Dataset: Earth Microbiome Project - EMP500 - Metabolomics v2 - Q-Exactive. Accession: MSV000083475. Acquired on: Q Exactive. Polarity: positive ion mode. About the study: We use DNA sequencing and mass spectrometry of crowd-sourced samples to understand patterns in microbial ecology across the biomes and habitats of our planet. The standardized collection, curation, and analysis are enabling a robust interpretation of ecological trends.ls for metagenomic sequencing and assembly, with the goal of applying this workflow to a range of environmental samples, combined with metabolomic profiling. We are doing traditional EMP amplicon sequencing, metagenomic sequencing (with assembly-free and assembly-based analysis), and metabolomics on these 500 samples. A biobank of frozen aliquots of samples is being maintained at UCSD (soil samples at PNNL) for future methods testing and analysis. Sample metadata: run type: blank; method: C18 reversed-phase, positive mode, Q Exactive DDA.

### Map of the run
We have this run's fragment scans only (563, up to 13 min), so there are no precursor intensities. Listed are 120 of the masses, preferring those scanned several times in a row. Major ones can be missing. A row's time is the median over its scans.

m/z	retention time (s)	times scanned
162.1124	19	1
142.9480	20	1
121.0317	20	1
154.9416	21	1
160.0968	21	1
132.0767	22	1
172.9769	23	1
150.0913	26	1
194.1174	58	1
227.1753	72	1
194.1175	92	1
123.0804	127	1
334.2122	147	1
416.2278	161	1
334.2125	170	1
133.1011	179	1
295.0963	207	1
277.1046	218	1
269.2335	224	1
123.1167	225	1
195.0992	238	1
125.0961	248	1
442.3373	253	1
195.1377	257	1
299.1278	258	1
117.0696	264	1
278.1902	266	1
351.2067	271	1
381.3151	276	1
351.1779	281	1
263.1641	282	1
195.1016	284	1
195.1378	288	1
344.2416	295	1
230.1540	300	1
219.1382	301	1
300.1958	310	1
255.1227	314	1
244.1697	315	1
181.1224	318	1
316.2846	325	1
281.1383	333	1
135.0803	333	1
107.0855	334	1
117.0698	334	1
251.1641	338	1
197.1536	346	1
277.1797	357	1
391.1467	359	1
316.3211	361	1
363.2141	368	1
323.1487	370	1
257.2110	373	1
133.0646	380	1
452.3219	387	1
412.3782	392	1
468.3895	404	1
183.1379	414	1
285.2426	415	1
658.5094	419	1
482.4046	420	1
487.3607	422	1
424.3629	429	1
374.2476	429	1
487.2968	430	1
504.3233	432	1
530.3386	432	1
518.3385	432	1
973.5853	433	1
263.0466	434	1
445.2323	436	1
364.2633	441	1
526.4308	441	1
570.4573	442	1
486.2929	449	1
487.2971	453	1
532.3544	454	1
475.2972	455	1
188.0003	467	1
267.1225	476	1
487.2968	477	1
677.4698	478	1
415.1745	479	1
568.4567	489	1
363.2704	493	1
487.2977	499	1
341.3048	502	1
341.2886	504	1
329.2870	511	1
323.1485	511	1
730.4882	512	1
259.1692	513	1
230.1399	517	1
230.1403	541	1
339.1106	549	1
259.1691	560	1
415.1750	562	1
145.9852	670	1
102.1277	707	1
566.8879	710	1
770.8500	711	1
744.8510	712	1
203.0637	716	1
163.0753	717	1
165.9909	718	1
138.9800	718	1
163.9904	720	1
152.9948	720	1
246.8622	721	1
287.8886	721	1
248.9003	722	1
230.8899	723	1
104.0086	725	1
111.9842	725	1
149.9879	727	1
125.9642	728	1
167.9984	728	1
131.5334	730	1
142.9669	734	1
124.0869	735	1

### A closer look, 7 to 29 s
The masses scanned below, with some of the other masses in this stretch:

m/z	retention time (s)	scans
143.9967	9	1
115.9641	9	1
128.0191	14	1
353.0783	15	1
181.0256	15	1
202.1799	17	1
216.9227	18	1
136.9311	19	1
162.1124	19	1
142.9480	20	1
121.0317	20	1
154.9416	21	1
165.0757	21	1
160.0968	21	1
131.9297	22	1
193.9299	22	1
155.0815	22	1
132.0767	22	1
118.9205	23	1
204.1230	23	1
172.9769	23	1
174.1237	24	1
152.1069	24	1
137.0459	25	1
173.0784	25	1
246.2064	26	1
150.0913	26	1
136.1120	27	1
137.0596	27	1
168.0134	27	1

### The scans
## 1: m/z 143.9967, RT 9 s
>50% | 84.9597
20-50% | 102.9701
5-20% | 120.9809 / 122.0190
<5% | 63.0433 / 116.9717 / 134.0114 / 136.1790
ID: Likely inorganic or metal-containing ion. (p = 0.80)

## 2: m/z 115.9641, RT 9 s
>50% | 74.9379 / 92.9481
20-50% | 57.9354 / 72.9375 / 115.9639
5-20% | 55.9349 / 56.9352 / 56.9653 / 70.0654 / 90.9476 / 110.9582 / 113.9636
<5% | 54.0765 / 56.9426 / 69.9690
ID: Likely inorganic or metal-containing ion. (p = 0.80)

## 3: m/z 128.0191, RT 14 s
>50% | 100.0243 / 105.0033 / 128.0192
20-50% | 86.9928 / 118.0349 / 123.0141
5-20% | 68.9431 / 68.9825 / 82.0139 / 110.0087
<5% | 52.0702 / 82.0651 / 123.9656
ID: Probably not a sample metabolite as such: magnesium adduct ion, MgC3H6NO3+. (p = 0.73)

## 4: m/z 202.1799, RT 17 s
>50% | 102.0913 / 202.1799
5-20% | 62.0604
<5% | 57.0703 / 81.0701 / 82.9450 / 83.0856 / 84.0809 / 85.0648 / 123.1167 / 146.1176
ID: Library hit: 4-Hydroxy-1-(2-hydroxyethyl)-2,2,6,6-tetramethylpiperidine; C11H23NO2; [M+H]+; OCCN1C(C)(C)CC(O)CC1(C)C.
Assigned peaks:
62.0604 C2H8NO+ loss of C9H16O
81.0701 C6H9+
83.0856 C6H11+ loss of C5H13NO2
84.0809 C5H10N+ tetrahydropyridinium (piperidine type)
85.0648 C5H9O+ loss of C6H15NO
102.0913 C5H12NO+ loss of C6H12O
123.1167 C9H15+
146.1176 C7H16NO2+ loss of C4H8
202.1799 C11H24NO2+ (precursor)

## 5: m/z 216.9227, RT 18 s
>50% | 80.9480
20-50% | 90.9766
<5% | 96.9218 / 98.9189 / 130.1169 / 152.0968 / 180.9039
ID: Probably not a sample metabolite as such: salt cluster ion, C2O2ClF3Na3+. (p = 0.97)

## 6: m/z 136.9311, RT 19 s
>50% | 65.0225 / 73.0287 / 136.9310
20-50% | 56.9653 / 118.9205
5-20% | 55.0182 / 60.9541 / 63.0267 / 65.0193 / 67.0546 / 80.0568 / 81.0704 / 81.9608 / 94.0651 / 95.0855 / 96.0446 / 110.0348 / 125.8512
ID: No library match. No formula scored well. Mass differences fit H2O to 118.9205, HPO3 to 56.9653.

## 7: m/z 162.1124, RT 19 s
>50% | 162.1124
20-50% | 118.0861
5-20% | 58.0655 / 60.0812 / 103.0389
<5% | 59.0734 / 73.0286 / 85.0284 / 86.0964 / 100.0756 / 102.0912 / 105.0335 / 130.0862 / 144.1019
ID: Ion formula C7H16NO3+; adduct and structure open. (p = 1.00).
Assigned peaks:
58.0655 C3H8N+ loss of C4H8O3
60.0812 C3H10N+ loss of C4H6O3
85.0284 C4H5O2+
86.0964 C5H12N+ loss of C2H4O3
100.0756 C5H10NO+ loss of C2H6O2
102.0912 C5H12NO+ loss of C2H4O2
103.0389 C4H7O3+ loss of C3H9N
118.0861 C5H12NO2+ loss of C2H4O
162.1124 C7H16NO3+ (precursor)

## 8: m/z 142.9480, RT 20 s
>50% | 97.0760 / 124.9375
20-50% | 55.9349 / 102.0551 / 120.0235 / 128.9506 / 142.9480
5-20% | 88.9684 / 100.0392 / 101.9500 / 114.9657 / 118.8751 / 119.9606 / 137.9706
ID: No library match. No formula scored well. Mass differences fit H2O to 124.9375.

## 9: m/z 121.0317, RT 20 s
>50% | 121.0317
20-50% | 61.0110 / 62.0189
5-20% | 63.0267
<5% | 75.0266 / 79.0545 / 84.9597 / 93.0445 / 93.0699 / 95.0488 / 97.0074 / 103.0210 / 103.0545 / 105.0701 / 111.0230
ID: Likely formula C4H8O2S ([M+H]+, ion C4H9O2S+). (p = 0.96). Class: Carboxylic acids and derivatives.
Assigned peaks:
61.0110 C2H5S+ loss of C2H4O2
63.0267 C2H7S+ loss of C2H2O2
75.0266 C3H7S+ loss of CH2O2
103.0210 C4H7OS+ loss of H2O
121.0317 C4H9O2S+ (precursor)

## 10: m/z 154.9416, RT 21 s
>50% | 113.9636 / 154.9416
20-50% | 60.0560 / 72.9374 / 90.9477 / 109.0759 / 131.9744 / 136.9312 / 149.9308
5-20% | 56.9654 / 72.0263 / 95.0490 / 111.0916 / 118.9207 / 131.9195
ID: Likely inorganic or metal-containing ion. (p = 0.80)

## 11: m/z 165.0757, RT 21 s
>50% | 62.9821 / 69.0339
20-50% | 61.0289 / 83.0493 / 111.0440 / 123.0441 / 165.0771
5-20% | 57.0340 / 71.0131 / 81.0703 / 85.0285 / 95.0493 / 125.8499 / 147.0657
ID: Likely formula C6H12O5 ([M+H]+, ion C6H13O5+). (p = 0.78). Class: Organooxygen compounds.
Structure candidates, most likely first:
1,5-anhydro-glucitol, OCC1OCC(O)C(O)C1O as [M+H]+ 32%
Mannitol, OCC(O)C(O)C(O)C(O)CO as [M+H-H2O]+ 14%
2,4-bis(hydroxymethyl)oxolane-3,4-diol, OCC1OCC(O)(CO)C1O as [M+H]+ 10%
2-[(1R)-1,2-dihydroxyethyl]oxolane-3,4-diol, OCC(O)C1OCC(O)C1O as [M+H]+ 7%
other 37%
Assigned peaks:
57.0340 C3H5O+ loss of C3H8O4
61.0289 C2H5O2+ loss of C4H8O3
69.0339 C4H5O+
71.0131 C3H3O2+
83.0493 C5H7O+
85.0285 C4H5O2+
111.0440 C6H7O2+ loss of 3 H2O
147.0657 C6H11O4+ loss of H2O
165.0771 C6H13O5+ (precursor)

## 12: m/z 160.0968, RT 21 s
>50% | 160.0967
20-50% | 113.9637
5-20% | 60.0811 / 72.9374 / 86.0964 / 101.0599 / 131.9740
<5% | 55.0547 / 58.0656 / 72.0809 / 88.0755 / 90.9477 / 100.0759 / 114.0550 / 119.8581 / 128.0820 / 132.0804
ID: Ion formula C7H14NO3+; adduct and structure open.

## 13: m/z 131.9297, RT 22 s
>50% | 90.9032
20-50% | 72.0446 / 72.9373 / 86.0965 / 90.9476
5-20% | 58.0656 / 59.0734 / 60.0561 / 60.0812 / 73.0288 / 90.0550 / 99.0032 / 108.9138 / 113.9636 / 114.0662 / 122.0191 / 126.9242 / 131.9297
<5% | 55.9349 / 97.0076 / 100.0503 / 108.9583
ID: Likely inorganic or metal-containing ion. (p = 0.80)

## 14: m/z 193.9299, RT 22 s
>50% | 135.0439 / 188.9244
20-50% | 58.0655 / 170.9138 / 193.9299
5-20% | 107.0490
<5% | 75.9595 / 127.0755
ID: Likely inorganic or metal-containing ion. A better scan would help confirm this. (p = 0.78)

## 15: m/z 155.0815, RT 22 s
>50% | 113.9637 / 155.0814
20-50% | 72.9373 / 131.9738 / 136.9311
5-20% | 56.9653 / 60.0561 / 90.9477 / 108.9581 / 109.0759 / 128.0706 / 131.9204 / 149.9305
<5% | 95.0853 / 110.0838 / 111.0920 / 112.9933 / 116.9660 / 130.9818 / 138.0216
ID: Likely inorganic or metal-containing ion. (p = 0.80)

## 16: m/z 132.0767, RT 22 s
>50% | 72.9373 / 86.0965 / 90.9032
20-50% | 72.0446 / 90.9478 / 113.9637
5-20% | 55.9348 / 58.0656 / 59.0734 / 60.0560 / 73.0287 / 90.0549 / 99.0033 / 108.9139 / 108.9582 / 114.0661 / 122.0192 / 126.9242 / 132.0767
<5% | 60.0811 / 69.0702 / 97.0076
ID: Ion formula C4H10N3O2+; adduct and structure open. Much of the strong signal is not assigned to this ion.

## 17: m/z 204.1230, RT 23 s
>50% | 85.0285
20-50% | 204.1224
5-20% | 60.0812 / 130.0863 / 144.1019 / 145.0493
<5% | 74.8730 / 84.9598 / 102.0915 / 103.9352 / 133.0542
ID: Ion formula C9H18NO4+; adduct and structure open. (p = 1.00). Class: Carboxylic acids and derivatives.
Assigned peaks:
60.0812 C3H10N+ loss of C6H8O4
85.0285 C4H5O2+ loss of C5H13NO2
130.0863 C6H12NO2+ loss of C3H6O2
144.1019 C7H14NO2+ loss of C2H4O2
145.0493 C6H9O4+ loss of C3H9N
204.1224 C9H18NO4+ (precursor)

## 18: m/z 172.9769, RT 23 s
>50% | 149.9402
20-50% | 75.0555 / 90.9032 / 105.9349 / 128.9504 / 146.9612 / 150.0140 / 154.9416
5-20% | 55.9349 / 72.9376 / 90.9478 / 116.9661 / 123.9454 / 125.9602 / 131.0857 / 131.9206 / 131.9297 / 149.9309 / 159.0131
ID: Likely inorganic or metal-containing ion. (p = 0.80)

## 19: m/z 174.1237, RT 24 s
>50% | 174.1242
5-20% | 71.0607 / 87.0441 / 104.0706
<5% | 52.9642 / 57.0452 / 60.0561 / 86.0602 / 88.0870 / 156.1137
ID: Likely formula C7H15N3O2 ([M+H]+, ion C7H16N3O2+). (p = 0.91).
Structure candidates for C7H15N3O2 [M+H]+, most likely first:
4-[[amino(dimethylamino)methylidene]amino]butanoic acid, CN(C)C(N)=NCCCC(=O)O 13%
other 87%
Assigned peaks:
57.0452 C2H5N2+ loss of C5H11NO2
71.0607 C3H7N2+ loss of C4H9NO2
86.0602 C4H8NO+ loss of C3H8N2O
87.0441 C4H7O2+ loss of C3H9N3
88.0870 C3H10N3+ loss of C4H6O2
104.0706 C4H10NO2+ loss of C3H6N2
156.1137 C7H14N3O+ loss of H2O
174.1242 C7H16N3O2+ (precursor)

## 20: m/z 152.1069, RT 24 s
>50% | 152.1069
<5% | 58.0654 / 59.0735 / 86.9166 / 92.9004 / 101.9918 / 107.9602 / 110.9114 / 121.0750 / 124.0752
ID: Likely formula C9H13NO ([M+H]+, ion C9H14NO+).

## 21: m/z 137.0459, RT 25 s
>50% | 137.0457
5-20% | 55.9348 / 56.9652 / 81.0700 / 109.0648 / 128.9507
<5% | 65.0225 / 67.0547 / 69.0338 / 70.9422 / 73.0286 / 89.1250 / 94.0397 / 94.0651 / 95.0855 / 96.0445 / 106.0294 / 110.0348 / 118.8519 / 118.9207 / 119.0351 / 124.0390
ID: Ion formula C5H5N4O+; adduct and structure open. A better scan would help confirm this.

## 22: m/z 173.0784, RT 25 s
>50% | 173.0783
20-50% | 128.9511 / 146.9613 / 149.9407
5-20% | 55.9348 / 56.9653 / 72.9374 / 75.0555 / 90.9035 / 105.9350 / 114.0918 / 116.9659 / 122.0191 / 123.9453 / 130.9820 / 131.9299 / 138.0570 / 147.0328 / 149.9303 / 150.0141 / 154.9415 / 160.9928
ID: Likely inorganic or metal-containing ion. A better scan would help confirm this. (p = 0.78)

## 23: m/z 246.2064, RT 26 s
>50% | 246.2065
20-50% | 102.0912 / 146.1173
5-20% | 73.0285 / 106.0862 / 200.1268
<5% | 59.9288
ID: Ion formula C13H28NO3+; adduct and structure open. (p = 1.00).
Assigned peaks:
73.0285 C3H5O2+ loss of C10H23NO
102.0912 C5H12NO+ loss of C8H16O2
106.0862 C4H12NO2+ loss of C9H16O
146.1173 C7H16NO2+ loss of C6H12O
246.2065 C13H28NO3+ (precursor)

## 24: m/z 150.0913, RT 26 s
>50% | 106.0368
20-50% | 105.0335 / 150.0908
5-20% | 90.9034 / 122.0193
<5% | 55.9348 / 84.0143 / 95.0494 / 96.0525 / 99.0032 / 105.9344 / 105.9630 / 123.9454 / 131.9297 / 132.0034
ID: Best ion formula, uncertain: C9H12NO+.

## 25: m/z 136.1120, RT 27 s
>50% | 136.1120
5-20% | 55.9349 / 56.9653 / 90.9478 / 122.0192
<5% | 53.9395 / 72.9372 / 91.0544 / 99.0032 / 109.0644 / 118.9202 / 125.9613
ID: Best ion formula, uncertain: C9H14N+.

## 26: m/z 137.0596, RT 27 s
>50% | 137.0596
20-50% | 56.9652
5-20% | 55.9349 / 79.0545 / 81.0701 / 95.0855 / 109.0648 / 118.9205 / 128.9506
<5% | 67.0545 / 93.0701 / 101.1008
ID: Ion formula C8H9O2+; adduct and structure open.

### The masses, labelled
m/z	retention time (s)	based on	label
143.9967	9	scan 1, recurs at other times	probably an inorganic or metal-containing ion (perhaps background, or a peak's tail)
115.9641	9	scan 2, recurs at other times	probably an inorganic or metal-containing ion (perhaps background, or a peak's tail)
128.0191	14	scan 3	probably a magnesium adduct ion
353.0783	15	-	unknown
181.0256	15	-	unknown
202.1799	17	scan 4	putatively 4-Hydroxy-1-(2-hydroxyethyl)-2,2,6,6-tetramethylpiperidine, C11H23NO2 [M+H]+, usually a lab contaminant
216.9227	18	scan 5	probably a salt cluster ion
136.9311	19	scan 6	unknown
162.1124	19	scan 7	C7H16NO3+
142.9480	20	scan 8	unknown
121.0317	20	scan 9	probably C4H8O2S [M+H]+
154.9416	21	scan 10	probably an inorganic or metal-containing ion
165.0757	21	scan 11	probably C6H12O5 [M+H]+
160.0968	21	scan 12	probably C7H14NO3+
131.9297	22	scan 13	probably an inorganic or metal-containing ion
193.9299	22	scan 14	probably an inorganic or metal-containing ion
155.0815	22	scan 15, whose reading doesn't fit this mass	unknown
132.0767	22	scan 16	probably C4H10N3O2+ (the spectrum may be mixed)
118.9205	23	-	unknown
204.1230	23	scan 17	C9H18NO4+
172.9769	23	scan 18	probably an inorganic or metal-containing ion
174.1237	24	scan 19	probably C7H15N3O2 [M+H]+
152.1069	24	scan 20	probably C9H13NO [M+H]+
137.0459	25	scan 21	probably C5H5N4O+
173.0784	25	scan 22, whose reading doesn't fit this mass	unknown
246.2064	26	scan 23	C13H28NO3+
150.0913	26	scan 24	tentatively C9H12NO+
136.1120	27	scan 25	tentatively C9H14N+
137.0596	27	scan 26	probably C8H9O2+
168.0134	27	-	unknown